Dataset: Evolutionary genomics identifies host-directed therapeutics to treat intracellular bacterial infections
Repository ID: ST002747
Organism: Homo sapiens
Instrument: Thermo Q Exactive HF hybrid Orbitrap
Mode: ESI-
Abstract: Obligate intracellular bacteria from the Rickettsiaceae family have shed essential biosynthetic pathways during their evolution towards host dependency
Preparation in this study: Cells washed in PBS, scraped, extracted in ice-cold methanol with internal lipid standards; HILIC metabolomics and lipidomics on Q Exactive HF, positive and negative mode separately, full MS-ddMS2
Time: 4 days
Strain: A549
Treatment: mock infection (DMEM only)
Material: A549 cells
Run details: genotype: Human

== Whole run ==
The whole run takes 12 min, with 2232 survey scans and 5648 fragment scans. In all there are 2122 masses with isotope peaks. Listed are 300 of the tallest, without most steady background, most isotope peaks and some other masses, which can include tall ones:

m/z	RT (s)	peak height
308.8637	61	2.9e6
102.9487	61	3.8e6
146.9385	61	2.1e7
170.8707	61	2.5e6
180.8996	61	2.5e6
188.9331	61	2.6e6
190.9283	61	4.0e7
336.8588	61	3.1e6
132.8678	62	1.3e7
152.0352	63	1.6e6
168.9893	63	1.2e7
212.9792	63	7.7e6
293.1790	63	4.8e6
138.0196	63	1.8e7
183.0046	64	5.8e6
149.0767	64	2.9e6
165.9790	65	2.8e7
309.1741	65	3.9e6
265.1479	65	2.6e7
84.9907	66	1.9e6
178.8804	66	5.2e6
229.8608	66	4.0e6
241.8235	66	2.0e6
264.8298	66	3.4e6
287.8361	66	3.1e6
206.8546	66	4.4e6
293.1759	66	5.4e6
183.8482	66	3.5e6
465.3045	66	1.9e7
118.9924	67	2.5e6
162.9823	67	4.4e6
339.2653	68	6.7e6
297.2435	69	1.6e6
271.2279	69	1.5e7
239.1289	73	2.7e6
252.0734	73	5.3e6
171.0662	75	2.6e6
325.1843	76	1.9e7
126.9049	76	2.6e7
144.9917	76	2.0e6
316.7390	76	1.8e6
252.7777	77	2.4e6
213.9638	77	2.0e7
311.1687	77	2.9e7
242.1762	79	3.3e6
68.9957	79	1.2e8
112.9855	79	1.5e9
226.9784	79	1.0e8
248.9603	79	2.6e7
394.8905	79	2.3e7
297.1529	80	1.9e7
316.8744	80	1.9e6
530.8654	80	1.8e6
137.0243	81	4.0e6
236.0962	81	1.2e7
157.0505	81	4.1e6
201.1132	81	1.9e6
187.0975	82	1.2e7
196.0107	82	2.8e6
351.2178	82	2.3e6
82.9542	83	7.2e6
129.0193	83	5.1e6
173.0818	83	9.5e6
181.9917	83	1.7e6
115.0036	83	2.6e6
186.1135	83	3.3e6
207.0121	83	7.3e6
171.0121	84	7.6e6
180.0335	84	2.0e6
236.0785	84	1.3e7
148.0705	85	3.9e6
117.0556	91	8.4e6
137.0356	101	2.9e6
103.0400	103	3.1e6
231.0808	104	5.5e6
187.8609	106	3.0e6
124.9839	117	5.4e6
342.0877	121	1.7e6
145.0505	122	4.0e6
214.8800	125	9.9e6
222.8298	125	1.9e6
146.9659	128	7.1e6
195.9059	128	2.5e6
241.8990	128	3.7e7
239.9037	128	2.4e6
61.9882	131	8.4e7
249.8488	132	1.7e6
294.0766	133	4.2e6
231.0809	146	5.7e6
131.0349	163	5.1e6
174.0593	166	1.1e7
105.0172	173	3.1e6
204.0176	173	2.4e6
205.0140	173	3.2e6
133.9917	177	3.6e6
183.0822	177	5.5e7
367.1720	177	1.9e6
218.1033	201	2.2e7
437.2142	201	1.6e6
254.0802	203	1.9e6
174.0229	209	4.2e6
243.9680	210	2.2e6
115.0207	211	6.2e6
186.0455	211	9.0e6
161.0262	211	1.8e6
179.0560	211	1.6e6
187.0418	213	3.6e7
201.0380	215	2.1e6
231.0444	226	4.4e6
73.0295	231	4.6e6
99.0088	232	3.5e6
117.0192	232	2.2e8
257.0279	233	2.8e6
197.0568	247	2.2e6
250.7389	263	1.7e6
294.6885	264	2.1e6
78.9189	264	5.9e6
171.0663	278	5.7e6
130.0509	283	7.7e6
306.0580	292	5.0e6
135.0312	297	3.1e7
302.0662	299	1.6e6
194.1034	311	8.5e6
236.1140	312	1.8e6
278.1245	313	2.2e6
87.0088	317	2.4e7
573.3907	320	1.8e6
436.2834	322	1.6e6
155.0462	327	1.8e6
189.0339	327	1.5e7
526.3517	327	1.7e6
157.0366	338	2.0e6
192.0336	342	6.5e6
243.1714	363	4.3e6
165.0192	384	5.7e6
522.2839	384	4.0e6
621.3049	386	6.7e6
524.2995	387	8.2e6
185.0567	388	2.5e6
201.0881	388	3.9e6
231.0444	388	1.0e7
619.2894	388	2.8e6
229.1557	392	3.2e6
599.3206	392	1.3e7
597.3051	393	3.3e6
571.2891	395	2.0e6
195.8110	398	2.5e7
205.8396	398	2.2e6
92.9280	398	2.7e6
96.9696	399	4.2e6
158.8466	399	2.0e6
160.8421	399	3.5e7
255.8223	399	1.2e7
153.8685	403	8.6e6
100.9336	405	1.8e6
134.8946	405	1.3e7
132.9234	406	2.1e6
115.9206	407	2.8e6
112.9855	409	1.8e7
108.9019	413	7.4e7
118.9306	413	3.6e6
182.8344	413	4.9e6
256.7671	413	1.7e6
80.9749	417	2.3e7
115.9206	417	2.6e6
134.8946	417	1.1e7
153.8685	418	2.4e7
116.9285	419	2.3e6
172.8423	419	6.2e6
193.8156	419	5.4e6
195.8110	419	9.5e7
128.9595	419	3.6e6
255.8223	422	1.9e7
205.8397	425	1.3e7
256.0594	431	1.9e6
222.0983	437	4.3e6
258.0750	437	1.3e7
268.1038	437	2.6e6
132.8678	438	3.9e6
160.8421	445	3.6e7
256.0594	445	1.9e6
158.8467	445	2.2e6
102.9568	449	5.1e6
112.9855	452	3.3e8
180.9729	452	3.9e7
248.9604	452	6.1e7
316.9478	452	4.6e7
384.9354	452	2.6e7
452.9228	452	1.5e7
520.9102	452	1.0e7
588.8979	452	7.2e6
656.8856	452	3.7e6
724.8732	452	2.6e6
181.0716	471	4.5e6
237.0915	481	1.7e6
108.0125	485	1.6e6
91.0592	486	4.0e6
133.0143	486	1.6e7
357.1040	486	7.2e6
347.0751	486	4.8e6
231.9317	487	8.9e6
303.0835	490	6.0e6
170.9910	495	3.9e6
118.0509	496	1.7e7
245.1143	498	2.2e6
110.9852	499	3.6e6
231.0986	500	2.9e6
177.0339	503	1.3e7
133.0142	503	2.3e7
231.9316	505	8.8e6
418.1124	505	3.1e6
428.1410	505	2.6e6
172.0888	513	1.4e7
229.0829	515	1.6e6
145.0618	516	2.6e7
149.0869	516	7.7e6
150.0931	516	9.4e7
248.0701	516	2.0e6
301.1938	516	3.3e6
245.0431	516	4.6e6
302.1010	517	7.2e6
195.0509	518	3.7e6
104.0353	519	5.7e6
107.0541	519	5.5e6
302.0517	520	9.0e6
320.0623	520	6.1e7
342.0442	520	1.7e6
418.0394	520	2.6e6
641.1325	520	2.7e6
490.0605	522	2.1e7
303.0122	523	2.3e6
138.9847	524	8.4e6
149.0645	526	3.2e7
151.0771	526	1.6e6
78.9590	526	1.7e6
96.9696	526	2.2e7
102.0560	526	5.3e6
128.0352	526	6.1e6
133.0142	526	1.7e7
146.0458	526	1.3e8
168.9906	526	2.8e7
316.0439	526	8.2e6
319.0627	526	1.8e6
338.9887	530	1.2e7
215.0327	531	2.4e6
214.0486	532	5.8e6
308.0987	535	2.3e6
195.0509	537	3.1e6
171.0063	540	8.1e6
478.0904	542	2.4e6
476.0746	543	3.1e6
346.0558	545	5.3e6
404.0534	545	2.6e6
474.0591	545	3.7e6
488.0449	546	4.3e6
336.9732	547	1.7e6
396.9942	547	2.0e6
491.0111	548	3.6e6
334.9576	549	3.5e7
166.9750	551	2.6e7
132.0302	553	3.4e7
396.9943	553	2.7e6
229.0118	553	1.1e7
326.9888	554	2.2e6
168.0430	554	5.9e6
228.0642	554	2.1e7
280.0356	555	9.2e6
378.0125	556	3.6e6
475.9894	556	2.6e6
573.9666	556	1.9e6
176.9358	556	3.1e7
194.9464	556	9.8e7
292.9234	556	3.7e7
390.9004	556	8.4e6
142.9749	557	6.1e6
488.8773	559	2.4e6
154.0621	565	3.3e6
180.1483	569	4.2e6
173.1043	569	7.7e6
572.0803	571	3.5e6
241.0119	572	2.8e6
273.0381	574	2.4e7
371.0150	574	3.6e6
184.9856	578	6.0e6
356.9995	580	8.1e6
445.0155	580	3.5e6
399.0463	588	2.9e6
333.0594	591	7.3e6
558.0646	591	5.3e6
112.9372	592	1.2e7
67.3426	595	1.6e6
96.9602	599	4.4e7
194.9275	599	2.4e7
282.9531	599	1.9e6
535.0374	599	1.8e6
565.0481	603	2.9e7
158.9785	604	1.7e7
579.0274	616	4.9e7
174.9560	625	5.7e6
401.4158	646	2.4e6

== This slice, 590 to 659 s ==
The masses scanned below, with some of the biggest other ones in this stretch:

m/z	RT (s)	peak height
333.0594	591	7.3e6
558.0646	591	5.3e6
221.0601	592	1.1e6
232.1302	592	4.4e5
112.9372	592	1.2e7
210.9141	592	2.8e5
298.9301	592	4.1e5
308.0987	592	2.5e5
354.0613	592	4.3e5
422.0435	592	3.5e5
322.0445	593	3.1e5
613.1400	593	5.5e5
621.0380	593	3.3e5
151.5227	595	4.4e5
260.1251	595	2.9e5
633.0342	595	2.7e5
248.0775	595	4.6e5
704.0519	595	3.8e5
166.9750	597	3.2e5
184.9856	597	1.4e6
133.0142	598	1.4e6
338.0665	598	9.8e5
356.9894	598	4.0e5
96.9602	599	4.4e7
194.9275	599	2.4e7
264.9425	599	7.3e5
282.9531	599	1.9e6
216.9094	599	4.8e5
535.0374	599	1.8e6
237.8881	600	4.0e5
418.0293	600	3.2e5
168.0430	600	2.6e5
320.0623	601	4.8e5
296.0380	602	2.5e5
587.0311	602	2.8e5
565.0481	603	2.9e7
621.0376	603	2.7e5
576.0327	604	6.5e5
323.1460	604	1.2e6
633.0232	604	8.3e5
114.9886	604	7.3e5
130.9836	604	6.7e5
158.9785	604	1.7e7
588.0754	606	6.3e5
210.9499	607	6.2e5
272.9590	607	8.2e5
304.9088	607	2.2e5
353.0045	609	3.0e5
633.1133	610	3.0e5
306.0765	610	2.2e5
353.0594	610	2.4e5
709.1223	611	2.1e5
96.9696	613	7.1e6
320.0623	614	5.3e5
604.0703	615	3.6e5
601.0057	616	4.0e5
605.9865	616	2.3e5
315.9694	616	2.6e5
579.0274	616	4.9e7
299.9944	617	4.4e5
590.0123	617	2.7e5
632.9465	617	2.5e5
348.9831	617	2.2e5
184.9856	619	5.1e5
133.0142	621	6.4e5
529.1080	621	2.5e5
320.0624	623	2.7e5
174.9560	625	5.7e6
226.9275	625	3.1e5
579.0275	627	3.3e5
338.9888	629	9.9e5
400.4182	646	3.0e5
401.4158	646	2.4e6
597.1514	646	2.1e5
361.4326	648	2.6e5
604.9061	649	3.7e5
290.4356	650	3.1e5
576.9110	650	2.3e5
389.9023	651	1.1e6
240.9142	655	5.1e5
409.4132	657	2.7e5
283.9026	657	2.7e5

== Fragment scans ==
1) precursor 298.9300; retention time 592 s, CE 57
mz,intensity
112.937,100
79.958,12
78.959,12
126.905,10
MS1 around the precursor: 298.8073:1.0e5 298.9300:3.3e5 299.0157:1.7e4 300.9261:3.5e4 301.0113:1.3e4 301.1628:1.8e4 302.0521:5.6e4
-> Reads as inorganic or metal-containing ion. Confidence 0.80.

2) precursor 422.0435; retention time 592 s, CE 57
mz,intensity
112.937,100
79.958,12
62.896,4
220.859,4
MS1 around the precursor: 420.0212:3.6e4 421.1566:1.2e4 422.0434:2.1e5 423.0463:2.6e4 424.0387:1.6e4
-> Candidate ion formulas, none certain: C11H20NO12S2-, score 0.31.

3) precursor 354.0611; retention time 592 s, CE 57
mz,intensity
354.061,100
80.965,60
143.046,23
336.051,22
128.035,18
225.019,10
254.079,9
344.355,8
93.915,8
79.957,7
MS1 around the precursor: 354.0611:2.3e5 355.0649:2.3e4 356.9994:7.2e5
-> Tentatively Glutathionesulfonic acid, NC(CCC(=O)NC(CS(=O)(=O)O)C(=O)NCC(=O)O)C(=O)O or a related isomer (C10H17N3O9S, [M-H]-). Confidence 0.64. Likely class: Carboxylic acids and derivatives.
Peak assignments:
  80.965: HO3S-
  128.035: C5H6NO3-
  143.046: C5H7N2O3-
  225.019: C5H9N2O6S-
  254.079: C10H12N3O5-
  336.051: C10H14N3O8S- (H2O lost)
  354.061: precursor

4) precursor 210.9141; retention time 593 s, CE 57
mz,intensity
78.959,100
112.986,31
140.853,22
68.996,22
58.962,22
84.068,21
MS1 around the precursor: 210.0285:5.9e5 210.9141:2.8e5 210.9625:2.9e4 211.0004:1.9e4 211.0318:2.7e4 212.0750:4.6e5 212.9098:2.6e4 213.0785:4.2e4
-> Reads as inorganic or metal-containing ion. Confidence 0.65.

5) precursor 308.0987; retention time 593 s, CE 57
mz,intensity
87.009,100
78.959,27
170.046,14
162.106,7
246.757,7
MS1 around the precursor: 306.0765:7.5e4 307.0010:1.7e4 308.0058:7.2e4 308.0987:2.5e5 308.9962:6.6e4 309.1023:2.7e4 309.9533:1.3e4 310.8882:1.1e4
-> Tentatively N-acetylneuraminate, CC(=O)NC1C(O)CC(O)(C(=O)O)OC1C(O)C(O)CO or a related isomer (C11H19NO9, [M-H]-). Confidence 0.68. Likely class: Organooxygen compounds.
Structure candidates for C11H19NO9 [M-H]-, most likely first:
  N-acetylneuraminate, CC(=O)NC1C(O)CC(O)(C(=O)O)OC1C(O)C(O)CO (38%)
  Aceneuramic acid, CC(=O)NC(C(O)CC(=O)C(=O)O)C(O)C(O)C(O)CO (25%)
  CC(=O)NC(C(O)C(O)CO)C1OC(O)(C(=O)O)CC1O (5%)
  CC(=O)NC1C(O)CC2(OC1C(O)C(O)CO)OC2(O)O (5%)
  O=CCNC(C(O)CC(=O)C(=O)O)C(O)C(O)C(O)CO (4%)
  none of these (23%)
Peak assignments:
  87.009: C3H3O3-
  170.046: C7H8NO4-

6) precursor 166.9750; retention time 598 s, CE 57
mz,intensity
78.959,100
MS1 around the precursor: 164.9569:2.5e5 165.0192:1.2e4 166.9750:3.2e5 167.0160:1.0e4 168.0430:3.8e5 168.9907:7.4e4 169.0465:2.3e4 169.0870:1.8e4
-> Ion C3H4O6P-, likely [M-H]- of C3H5O6P; structure open. Confidence 0.94.
Structure candidates for C3H5O6P [M-H]-, most likely first:
  Phosphoenolpyruvate, C=C(OP(=O)(O)O)C(=O)O (32%)
  Phosphonopyruvate, O=C(O)C(=O)CP(=O)(O)O (5%)
  none of these (63%)
Peak assignments:
  78.959: O3P- (C3H4O3 lost)

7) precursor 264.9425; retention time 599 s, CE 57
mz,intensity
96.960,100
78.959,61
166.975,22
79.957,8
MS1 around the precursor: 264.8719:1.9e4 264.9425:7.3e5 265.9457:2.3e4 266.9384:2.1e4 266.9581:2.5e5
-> Reads as inorganic or metal-containing ion. Confidence 0.80.

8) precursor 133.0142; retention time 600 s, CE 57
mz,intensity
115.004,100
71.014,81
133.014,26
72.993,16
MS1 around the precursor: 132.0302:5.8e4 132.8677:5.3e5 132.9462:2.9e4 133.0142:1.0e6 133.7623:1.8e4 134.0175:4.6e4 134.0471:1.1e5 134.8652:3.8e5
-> Ion formula C4H5O5-; adduct and structure open. Confidence 1.00. Likely class: Hydroxy acids and derivatives.
Peak assignments:
  71.014: C3H3O2- (CH2O3 lost)
  72.993: C2HO3- (C2H4O2 lost)
  115.004: C4H3O4- (H2O lost)
  133.014: precursor

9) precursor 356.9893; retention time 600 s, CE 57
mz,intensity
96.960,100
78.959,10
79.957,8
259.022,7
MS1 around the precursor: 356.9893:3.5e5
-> Ion formula C8H11N2O10P2-; adduct and structure open. This ion alone may not settle the call.

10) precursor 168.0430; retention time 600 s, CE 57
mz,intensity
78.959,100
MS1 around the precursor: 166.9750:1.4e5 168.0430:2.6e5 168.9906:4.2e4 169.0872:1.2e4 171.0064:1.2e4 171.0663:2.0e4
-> Ion C4H11NO4P-, likely [M-H]- of C4H12NO4P; structure open. Confidence 0.97.
Structure candidates for C4H12NO4P [M-H]-, most likely first:
  Demanyl phosphate, CN(C)CCOP(=O)(O)O (32%)
  (2-amino-2-methylpropyl) dihydrogen phosphate, CC(C)(N)COP(=O)(O)O (5%)
  2-aminoethyl ethyl hydrogen phosphate, CCOP(=O)(O)OCCN (in silico) (3%)
  none of these (60%)
Peak assignments:
  78.959: O3P- (C4H11NO lost)

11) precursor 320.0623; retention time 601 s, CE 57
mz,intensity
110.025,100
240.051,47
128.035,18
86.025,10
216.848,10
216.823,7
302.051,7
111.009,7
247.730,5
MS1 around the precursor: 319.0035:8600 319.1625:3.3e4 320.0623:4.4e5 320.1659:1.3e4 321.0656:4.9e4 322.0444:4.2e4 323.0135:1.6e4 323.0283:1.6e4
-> Ion C11H14NO10-, likely [M-H]- of C11H15NO10; structure open. Confidence 0.97. Likely class: Carboxylic acids and derivatives.
Structure candidates for C11H15NO10 [M-H]-, most likely first:
  O=C(O)CCC(NC(=O)CC(O)(CC(=O)O)C(=O)O)C(=O)O (47%)
  O=C(O)CCC(NC(=O)C(O)(CC(=O)O)CC(=O)O)C(=O)O (30%)
  none of these (23%)
Peak assignments:
  86.025: C3H4NO2-
  110.025: C5H4NO2-
  111.009: C5H3O3-
  128.035: C5H6NO3-
  240.051: C10H10NO6- (CH4O4 lost)

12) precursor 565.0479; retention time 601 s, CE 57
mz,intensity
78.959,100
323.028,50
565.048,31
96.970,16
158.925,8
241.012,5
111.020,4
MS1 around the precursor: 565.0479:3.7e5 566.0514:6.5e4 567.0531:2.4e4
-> Uridine diphosphate glucose, C15H24N2O17P2, [M-H]-, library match (level 2). SMILES O=c1ccn(C2OC(COP(=O)(O)OP(=O)(O)OC3OC(CO)C(O)C(O)C3O)C(O)C2O)c(=O)[nH]1 A positional isomer or stereoisomer could give the same spectrum.
Peak assignments:
  78.959: O3P-
  96.970: H2O4P-
  111.020: C4H3N2O2-
  241.012: C6H10O8P-
  323.028: C9H12N2O9P-
  565.048: precursor

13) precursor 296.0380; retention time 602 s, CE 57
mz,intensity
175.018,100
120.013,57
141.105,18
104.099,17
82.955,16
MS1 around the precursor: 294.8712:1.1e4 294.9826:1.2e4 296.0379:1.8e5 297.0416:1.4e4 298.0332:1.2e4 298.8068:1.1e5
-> Best ion formula, uncertain: C8H14N3O5S2-. Confidence 0.82. Likely class: Carboxylic acids and derivatives.
Peak assignments:
  120.013: C3H6NO2S-
  175.018: C5H7N2O3S-

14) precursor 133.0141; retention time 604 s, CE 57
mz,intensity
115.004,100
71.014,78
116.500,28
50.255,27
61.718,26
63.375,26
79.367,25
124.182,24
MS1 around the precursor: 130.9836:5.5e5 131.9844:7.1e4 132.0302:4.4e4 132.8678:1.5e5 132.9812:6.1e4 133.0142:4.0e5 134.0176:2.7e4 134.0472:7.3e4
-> Ion formula C4H5O5-; adduct and structure open. Confidence 1.00.
Peak assignments:
  71.014: C3H3O2- (CH2O3 lost)
  115.004: C4H3O4- (H2O lost)

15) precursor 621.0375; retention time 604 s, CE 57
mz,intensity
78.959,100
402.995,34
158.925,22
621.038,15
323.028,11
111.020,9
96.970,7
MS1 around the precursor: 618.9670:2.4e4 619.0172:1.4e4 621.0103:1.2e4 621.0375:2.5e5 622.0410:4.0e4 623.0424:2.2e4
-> Ion C17H23N2O19P2-, likely [M-H]- of C17H24N2O19P2; structure open. Confidence 0.97. Likely class: Pyrimidine nucleotides.
Structure candidates for C17H24N2O19P2 [M-H]-, most likely first:
  CC(=O)OC1C(C(=O)O)OC(OP(=O)(O)OP(=O)(O)OCC2OC(n3ccc(=O)[nH]c3=O)C(O)C2O)C(O)C1O (in silico) (7%)
  CC(=O)OC1C(OP(=O)(O)OP(=O)(O)OCC2OC(n3ccc(=O)[nH]c3=O)C(O)C2O)OC(C(=O)O)C(O)C1O (in silico) (6%)
  CC(=O)OC1C(O)C(OP(=O)(O)OP(=O)(O)OCC2OC(n3ccc(=O)[nH]c3=O)C(O)C2O)OC(C(=O)O)C1O (in silico) (4%)
  none of these (83%)
Peak assignments:
  78.959: O3P-
  96.970: H2O4P-
  111.020: C4H3N2O2-
  323.028: C9H12N2O9P-
  621.038: precursor

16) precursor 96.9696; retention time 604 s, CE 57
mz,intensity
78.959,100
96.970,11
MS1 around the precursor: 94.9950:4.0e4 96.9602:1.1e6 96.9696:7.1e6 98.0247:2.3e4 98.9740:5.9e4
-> Ion formula H2O4P-; adduct and structure open. Possibly formed in the source. Confidence 0.97.
Peak assignments:
  78.959: O3P- (H2O lost)
  96.970: precursor

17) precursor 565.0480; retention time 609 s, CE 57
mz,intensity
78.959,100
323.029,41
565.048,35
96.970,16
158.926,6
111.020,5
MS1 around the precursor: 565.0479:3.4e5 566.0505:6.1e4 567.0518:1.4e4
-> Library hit: Uridine diphosphate glucose; C15H24N2O17P2; [M-H]-; O=c1ccn(C2OC(COP(=O)(O)OP(=O)(O)OC3OC(CO)C(O)C(O)C3O)C(O)C2O)c(=O)[nH]1. Regioisomers cannot be ruled out by MS2. Class: Nucleosides, nucleotides, and analogues > Pyrimidine nucleotides.
Peak assignments:
  78.959: O3P-
  96.970: H2O4P-
  111.020: C4H3N2O2-
  323.029: C9H12N2O9P-
  565.048: precursor

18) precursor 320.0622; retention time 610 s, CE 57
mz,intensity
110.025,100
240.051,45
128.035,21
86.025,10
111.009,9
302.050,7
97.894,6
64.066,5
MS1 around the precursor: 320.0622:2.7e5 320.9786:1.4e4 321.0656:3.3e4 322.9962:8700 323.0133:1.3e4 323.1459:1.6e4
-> Ion C11H14NO10-, likely [M-H]- of C11H15NO10; structure open. Confidence 0.99.
Structure candidates for C11H15NO10 [M-H]-, most likely first:
  O=C(O)CCC(NC(=O)CC(O)(CC(=O)O)C(=O)O)C(=O)O (47%)
  O=C(O)CCC(NC(=O)C(O)(CC(=O)O)CC(=O)O)C(=O)O (30%)
  none of these (23%)
Peak assignments:
  86.025: C3H4NO2-
  110.025: C5H4NO2-
  111.009: C5H3O3-
  128.035: C5H6NO3-
  240.051: C10H10NO6- (CH4O4 lost)

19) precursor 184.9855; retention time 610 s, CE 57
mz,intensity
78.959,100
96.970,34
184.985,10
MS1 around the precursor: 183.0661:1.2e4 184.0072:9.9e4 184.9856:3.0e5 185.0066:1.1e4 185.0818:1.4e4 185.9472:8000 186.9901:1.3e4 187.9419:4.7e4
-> Ion C3H6O7P-, likely [M-H]- of C3H7O7P; structure open. Confidence 0.97.
Structure candidates for C3H7O7P [M-H]-, most likely first:
  3-phosphoglyceric acid, O=C(O)C(O)COP(=O)(O)O (21%)
  2-phosphoglyceric acid, O=C(O)C(CO)OP(=O)(O)O (11%)
  none of these (68%)
Peak assignments:
  78.959: O3P-
  96.970: H2O4P- (C3H4O3 lost)
  184.985: precursor

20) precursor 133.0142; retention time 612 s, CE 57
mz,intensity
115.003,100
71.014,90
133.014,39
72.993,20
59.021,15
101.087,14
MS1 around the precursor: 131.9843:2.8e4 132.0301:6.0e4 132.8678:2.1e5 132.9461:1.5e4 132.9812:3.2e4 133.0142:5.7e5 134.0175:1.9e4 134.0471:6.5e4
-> Ion formula C4H5O5-; adduct and structure open. Confidence 1.00.
Peak assignments:
  71.014: C3H3O2- (CH2O3 lost)
  72.993: C2HO3- (C2H4O2 lost)
  115.003: C4H3O4- (H2O lost)
  133.014: precursor

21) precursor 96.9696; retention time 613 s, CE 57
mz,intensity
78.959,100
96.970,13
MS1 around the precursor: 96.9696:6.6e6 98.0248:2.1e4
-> Ion formula H2O4P-; adduct and structure open. Possibly formed in the source. Confidence 0.98.
Peak assignments:
  78.959: O3P- (H2O lost)
  96.970: precursor

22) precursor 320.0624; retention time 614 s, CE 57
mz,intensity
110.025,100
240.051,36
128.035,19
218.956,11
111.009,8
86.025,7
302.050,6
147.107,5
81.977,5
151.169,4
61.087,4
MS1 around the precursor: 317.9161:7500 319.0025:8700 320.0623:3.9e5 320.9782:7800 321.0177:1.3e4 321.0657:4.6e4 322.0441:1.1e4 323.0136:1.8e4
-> Ion C11H14NO10-, likely [M-H]- of C11H15NO10; structure open. Confidence 0.98. Likely class: Carboxylic acids and derivatives.
Structure candidates for C11H15NO10 [M-H]-, most likely first:
  O=C(O)CCC(NC(=O)CC(O)(CC(=O)O)C(=O)O)C(=O)O (47%)
  O=C(O)CCC(NC(=O)C(O)(CC(=O)O)CC(=O)O)C(=O)O (30%)
  none of these (23%)
Peak assignments:
  86.025: C3H4NO2-
  110.025: C5H4NO2-
  111.009: C5H3O3-
  128.035: C5H6NO3-
  240.051: C10H10NO6- (CH4O4 lost)

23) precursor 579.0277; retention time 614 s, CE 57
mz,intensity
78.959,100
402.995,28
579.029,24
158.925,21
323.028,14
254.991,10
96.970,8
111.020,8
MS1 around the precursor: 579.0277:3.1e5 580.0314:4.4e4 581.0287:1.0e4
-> Level 2: Uridine 5'-diphosphoglucuronic acid | C15H22N2O18P2 | [M-H]- | O=C(O)C1OC(OP(=O)(O)OP(=O)(O)OCC2OC(n3ccc(=O)[nH]c3=O)C(O)C2O)C(O)C(O)C1O Stereochemistry is not determined.
Peak assignments:
  78.959: O3P-
  96.970: H2O4P-
  111.020: C4H3N2O2-
  254.991: C6H8O9P-
  323.028: C9H12N2O9P-
  402.995: C9H13N2O12P2-
  579.029: precursor

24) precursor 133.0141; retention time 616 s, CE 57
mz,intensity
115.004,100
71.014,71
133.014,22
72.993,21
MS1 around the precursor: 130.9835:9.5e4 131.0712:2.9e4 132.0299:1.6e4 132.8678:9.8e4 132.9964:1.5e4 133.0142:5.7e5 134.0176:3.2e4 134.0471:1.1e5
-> Ion formula C4H5O5-; adduct and structure open. Confidence 1.00.
Peak assignments:
  71.014: C3H3O2- (CH2O3 lost)
  72.993: C2HO3- (C2H4O2 lost)
  115.004: C4H3O4- (H2O lost)
  133.014: precursor

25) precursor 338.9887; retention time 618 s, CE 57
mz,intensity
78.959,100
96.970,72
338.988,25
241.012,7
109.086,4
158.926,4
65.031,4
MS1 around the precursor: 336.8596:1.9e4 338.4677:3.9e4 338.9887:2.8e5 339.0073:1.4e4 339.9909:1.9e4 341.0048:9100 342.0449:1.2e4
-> Ion C6H13O12P2-, likely [M-H]- of C6H14O12P2; structure open. Confidence 0.98. Likely class: Organooxygen compounds.
Peak assignments:
  78.959: O3P-
  96.970: H2O4P-
  241.012: C6H10O8P- (H3PO4 lost)
  338.988: precursor

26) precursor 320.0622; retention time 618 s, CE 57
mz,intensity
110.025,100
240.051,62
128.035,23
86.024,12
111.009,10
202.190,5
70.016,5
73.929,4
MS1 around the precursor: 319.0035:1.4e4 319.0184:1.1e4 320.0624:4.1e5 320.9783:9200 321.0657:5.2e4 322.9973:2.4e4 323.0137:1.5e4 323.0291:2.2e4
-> Ion C11H14NO10-, likely [M-H]- of C11H15NO10; structure open. Confidence 0.98. Likely class: Carboxylic acids and derivatives.
Structure candidates for C11H15NO10 [M-H]-, most likely first:
  O=C(O)CCC(NC(=O)CC(O)(CC(=O)O)C(=O)O)C(=O)O (47%)
  O=C(O)CCC(NC(=O)C(O)(CC(=O)O)CC(=O)O)C(=O)O (30%)
  none of these (23%)
Peak assignments:
  86.024: C3H4NO2-
  110.025: C5H4NO2-
  111.009: C5H3O3-
  128.035: C5H6NO3-
  240.051: C10H10NO6- (CH4O4 lost)

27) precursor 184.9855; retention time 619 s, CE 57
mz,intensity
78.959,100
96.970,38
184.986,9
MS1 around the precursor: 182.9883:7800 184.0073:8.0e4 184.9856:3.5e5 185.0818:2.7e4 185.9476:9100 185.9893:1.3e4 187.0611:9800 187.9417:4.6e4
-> Ion C3H6O7P-, likely [M-H]- of C3H7O7P; structure open. Confidence 0.97.
Structure candidates for C3H7O7P [M-H]-, most likely first:
  3-phosphoglyceric acid, O=C(O)C(O)COP(=O)(O)O (21%)
  2-phosphoglyceric acid, O=C(O)C(CO)OP(=O)(O)O (11%)
  none of these (68%)
Peak assignments:
  78.959: O3P-
  96.970: H2O4P- (C3H4O3 lost)
  184.986: precursor

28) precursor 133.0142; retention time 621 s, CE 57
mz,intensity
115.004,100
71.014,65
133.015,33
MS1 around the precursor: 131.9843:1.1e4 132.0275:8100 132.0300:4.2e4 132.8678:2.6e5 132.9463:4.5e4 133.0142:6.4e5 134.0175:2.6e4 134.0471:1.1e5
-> Ion formula C4H5O5-; adduct and structure open. Confidence 1.00.
Peak assignments:
  71.014: C3H3O2- (CH2O3 lost)
  115.004: C4H3O4- (H2O lost)
  133.015: precursor

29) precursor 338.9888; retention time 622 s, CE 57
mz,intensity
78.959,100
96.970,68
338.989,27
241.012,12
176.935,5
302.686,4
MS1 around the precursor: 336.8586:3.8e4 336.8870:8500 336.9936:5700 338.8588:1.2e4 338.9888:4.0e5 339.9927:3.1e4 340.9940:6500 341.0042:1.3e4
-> Ion C6H13O12P2-, likely [M-H]- of C6H14O12P2; structure open. Confidence 0.99. Likely class: Organooxygen compounds.
Peak assignments:
  78.959: O3P-
  96.970: H2O4P-
  241.012: C6H10O8P- (H3PO4 lost)
  338.989: precursor

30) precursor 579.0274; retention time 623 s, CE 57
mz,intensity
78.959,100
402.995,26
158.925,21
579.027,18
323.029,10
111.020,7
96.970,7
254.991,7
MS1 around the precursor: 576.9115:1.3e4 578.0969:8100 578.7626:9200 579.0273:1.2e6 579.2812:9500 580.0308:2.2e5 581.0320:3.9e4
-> [M-H]- of Uridine 5'-diphosphoglucuronic acid (C15H22N2O18P2); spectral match. O=C(O)C1OC(OP(=O)(O)OP(=O)(O)OCC2OC(n3ccc(=O)[nH]c3=O)C(O)C2O)C(O)C(O)C1O No standard was run, so an isomer is possible. Class: Nucleosides, nucleotides, and analogues / Pyrimidine nucleotides.
Peak assignments:
  78.959: O3P-
  96.970: H2O4P-
  111.020: C4H3N2O2-
  254.991: C6H8O9P-
  323.029: C9H12N2O9P-
  402.995: C9H13N2O12P2-
  579.027: precursor

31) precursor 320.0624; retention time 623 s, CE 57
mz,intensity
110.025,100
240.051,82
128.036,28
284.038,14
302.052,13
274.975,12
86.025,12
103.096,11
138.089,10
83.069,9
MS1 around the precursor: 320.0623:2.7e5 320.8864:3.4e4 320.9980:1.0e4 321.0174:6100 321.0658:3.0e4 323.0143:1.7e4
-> Ion C11H14NO10-, likely [M-H]- of C11H15NO10; structure open. Confidence 0.96. Likely class: Carboxylic acids and derivatives.
Structure candidates for C11H15NO10 [M-H]-, most likely first:
  O=C(O)CCC(NC(=O)CC(O)(CC(=O)O)C(=O)O)C(=O)O (47%)
  O=C(O)CCC(NC(=O)C(O)(CC(=O)O)CC(=O)O)C(=O)O (30%)
  none of these (23%)
Peak assignments:
  86.025: C3H4NO2-
  110.025: C5H4NO2-
  128.036: C5H6NO3-
  240.051: C10H10NO6- (CH4O4 lost)
  302.052: C11H12NO9- (H2O lost)

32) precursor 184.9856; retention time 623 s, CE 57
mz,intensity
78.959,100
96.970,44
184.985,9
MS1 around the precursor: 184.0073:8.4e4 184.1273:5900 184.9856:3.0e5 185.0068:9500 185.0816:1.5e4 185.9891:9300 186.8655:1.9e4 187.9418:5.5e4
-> Ion C3H6O7P-, likely [M-H]- of C3H7O7P; structure open. Confidence 0.97.
Structure candidates for C3H7O7P [M-H]-, most likely first:
  3-phosphoglyceric acid, O=C(O)C(O)COP(=O)(O)O (16%)
  2-phosphoglyceric acid, O=C(O)C(CO)OP(=O)(O)O (10%)
  none of these (74%)
Peak assignments:
  78.959: O3P-
  96.970: H2O4P- (C3H4O3 lost)
  184.985: precursor

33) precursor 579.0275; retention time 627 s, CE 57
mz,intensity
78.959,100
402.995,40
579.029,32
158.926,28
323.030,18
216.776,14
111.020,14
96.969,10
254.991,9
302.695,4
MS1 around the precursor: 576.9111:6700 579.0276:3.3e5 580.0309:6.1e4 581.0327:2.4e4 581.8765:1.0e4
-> [M-H]- of C15H22N2O18P2. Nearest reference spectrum Uridine 5'-diphosphoglucuronic acid, O=C(O)C1OC(OP(=O)(O)OP(=O)(O)OCC2OC(n3ccc(=O)[nH]c3=O)C(O)C2O)C(O)C(O)C1O; the fit is partial, so an isomer is as likely. Compound class: Nucleosides, nucleotides, and analogues / Pyrimidine nucleotides.
Peak assignments:
  78.959: O3P-
  96.969: H2O4P-
  111.020: C4H3N2O2-
  254.991: C6H8O9P-
  323.030: C7H17O10P2-
  402.995: C9H13N2O12P2-
  579.029: precursor

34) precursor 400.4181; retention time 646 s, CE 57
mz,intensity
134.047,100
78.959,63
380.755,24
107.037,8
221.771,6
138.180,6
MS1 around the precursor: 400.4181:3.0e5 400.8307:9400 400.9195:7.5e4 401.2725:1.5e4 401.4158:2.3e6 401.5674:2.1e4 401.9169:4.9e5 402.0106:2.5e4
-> Unassigned.

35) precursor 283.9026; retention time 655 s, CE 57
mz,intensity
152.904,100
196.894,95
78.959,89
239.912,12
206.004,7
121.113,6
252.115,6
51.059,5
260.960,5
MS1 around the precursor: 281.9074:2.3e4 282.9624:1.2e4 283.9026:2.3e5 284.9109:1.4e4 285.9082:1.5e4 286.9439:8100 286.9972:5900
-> Reads as inorganic or metal-containing ion. Confidence 0.80.

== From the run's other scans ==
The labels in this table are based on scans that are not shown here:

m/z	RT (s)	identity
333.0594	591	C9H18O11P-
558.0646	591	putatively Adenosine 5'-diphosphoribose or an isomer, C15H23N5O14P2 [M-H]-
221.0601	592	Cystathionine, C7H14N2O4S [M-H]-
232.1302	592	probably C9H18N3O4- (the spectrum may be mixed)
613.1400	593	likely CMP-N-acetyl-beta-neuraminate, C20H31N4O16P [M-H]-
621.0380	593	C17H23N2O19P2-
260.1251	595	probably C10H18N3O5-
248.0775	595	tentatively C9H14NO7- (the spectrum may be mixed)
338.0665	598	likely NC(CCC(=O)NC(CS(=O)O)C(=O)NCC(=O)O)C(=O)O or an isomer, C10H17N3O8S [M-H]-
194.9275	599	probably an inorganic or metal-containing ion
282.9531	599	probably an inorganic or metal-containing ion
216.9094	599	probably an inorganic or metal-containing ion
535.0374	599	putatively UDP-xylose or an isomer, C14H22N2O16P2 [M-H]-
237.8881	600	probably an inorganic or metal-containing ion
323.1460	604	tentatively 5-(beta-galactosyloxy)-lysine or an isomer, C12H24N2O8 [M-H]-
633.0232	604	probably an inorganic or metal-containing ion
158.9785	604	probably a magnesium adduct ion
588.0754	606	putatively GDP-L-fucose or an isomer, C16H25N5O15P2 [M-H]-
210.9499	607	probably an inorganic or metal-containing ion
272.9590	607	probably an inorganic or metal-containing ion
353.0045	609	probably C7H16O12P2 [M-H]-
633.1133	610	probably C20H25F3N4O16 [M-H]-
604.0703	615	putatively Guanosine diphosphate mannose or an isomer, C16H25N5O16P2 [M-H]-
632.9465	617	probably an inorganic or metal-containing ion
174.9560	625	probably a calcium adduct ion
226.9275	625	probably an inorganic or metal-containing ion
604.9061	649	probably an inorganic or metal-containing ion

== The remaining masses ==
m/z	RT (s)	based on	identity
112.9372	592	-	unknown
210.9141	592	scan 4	probably an inorganic or metal-containing ion
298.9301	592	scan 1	probably an inorganic or metal-containing ion
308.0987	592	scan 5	tentatively N-acetylneuraminate or an isomer, C11H19NO9 [M-H]-
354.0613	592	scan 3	tentatively Glutathionesulfonic acid or an isomer, C10H17N3O9S [M-H]-
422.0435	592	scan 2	unknown
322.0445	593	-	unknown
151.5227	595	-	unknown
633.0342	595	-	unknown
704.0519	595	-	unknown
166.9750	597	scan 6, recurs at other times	probably C3H5O6P [M-H]- (perhaps background, or a peak's tail)
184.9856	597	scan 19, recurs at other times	probably C3H7O7P [M-H]- (perhaps background, or a peak's tail)
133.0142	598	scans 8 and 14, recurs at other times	C4H5O5- (perhaps background, or a peak's tail)
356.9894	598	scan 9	probably C8H11N2O10P2-
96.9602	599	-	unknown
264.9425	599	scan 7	probably an inorganic or metal-containing ion
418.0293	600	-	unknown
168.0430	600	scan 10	probably C4H12NO4P [M-H]-
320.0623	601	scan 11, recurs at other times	probably C11H15NO10 [M-H]- (perhaps background, or a peak's tail)
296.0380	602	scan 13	tentatively C8H14N3O5S2-
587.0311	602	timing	probably [M+Na-2H]- of the molecule that gives 565.0481 (putatively Uridine diphosphate glucose or an isomer)
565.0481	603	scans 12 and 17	putatively Uridine diphosphate glucose or an isomer, C15H24N2O17P2 [M-H]-
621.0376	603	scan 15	probably C17H24N2O19P2 [M-H]-
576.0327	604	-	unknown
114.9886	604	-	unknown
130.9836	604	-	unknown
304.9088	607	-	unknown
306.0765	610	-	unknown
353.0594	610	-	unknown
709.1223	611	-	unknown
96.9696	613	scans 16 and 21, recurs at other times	probably H2O4P- (perhaps background, or a peak's tail)
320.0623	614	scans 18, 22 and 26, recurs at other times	probably C11H15NO10 [M-H]- (perhaps background, or a peak's tail)
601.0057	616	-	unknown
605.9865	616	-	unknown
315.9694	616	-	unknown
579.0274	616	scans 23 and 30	putatively Uridine 5'-diphosphoglucuronic acid or an isomer, C15H22N2O18P2 [M-H]-
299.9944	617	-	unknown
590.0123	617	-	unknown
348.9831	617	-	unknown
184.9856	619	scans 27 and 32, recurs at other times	probably C3H7O7P [M-H]- (perhaps background, or a peak's tail)
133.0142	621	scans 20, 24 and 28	C4H5O5-
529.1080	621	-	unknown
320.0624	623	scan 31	probably C11H15NO10 [M-H]-
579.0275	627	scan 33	tentatively Uridine 5'-diphosphoglucuronic acid or an isomer, C15H22N2O18P2 [M-H]-
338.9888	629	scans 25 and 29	probably C6H14O12P2 [M-H]-
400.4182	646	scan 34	unknown
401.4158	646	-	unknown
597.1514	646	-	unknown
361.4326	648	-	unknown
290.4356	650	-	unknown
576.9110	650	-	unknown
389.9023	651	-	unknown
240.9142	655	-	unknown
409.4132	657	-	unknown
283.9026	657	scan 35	probably an inorganic or metal-containing ion

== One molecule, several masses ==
- At 603 s, 2 masses probably come from one molecule, putatively Uridine diphosphate glucose or an isomer (C15H24N2O17P2): 565.0481 [M-H]- and 587.0311 [M+Na-2H]-.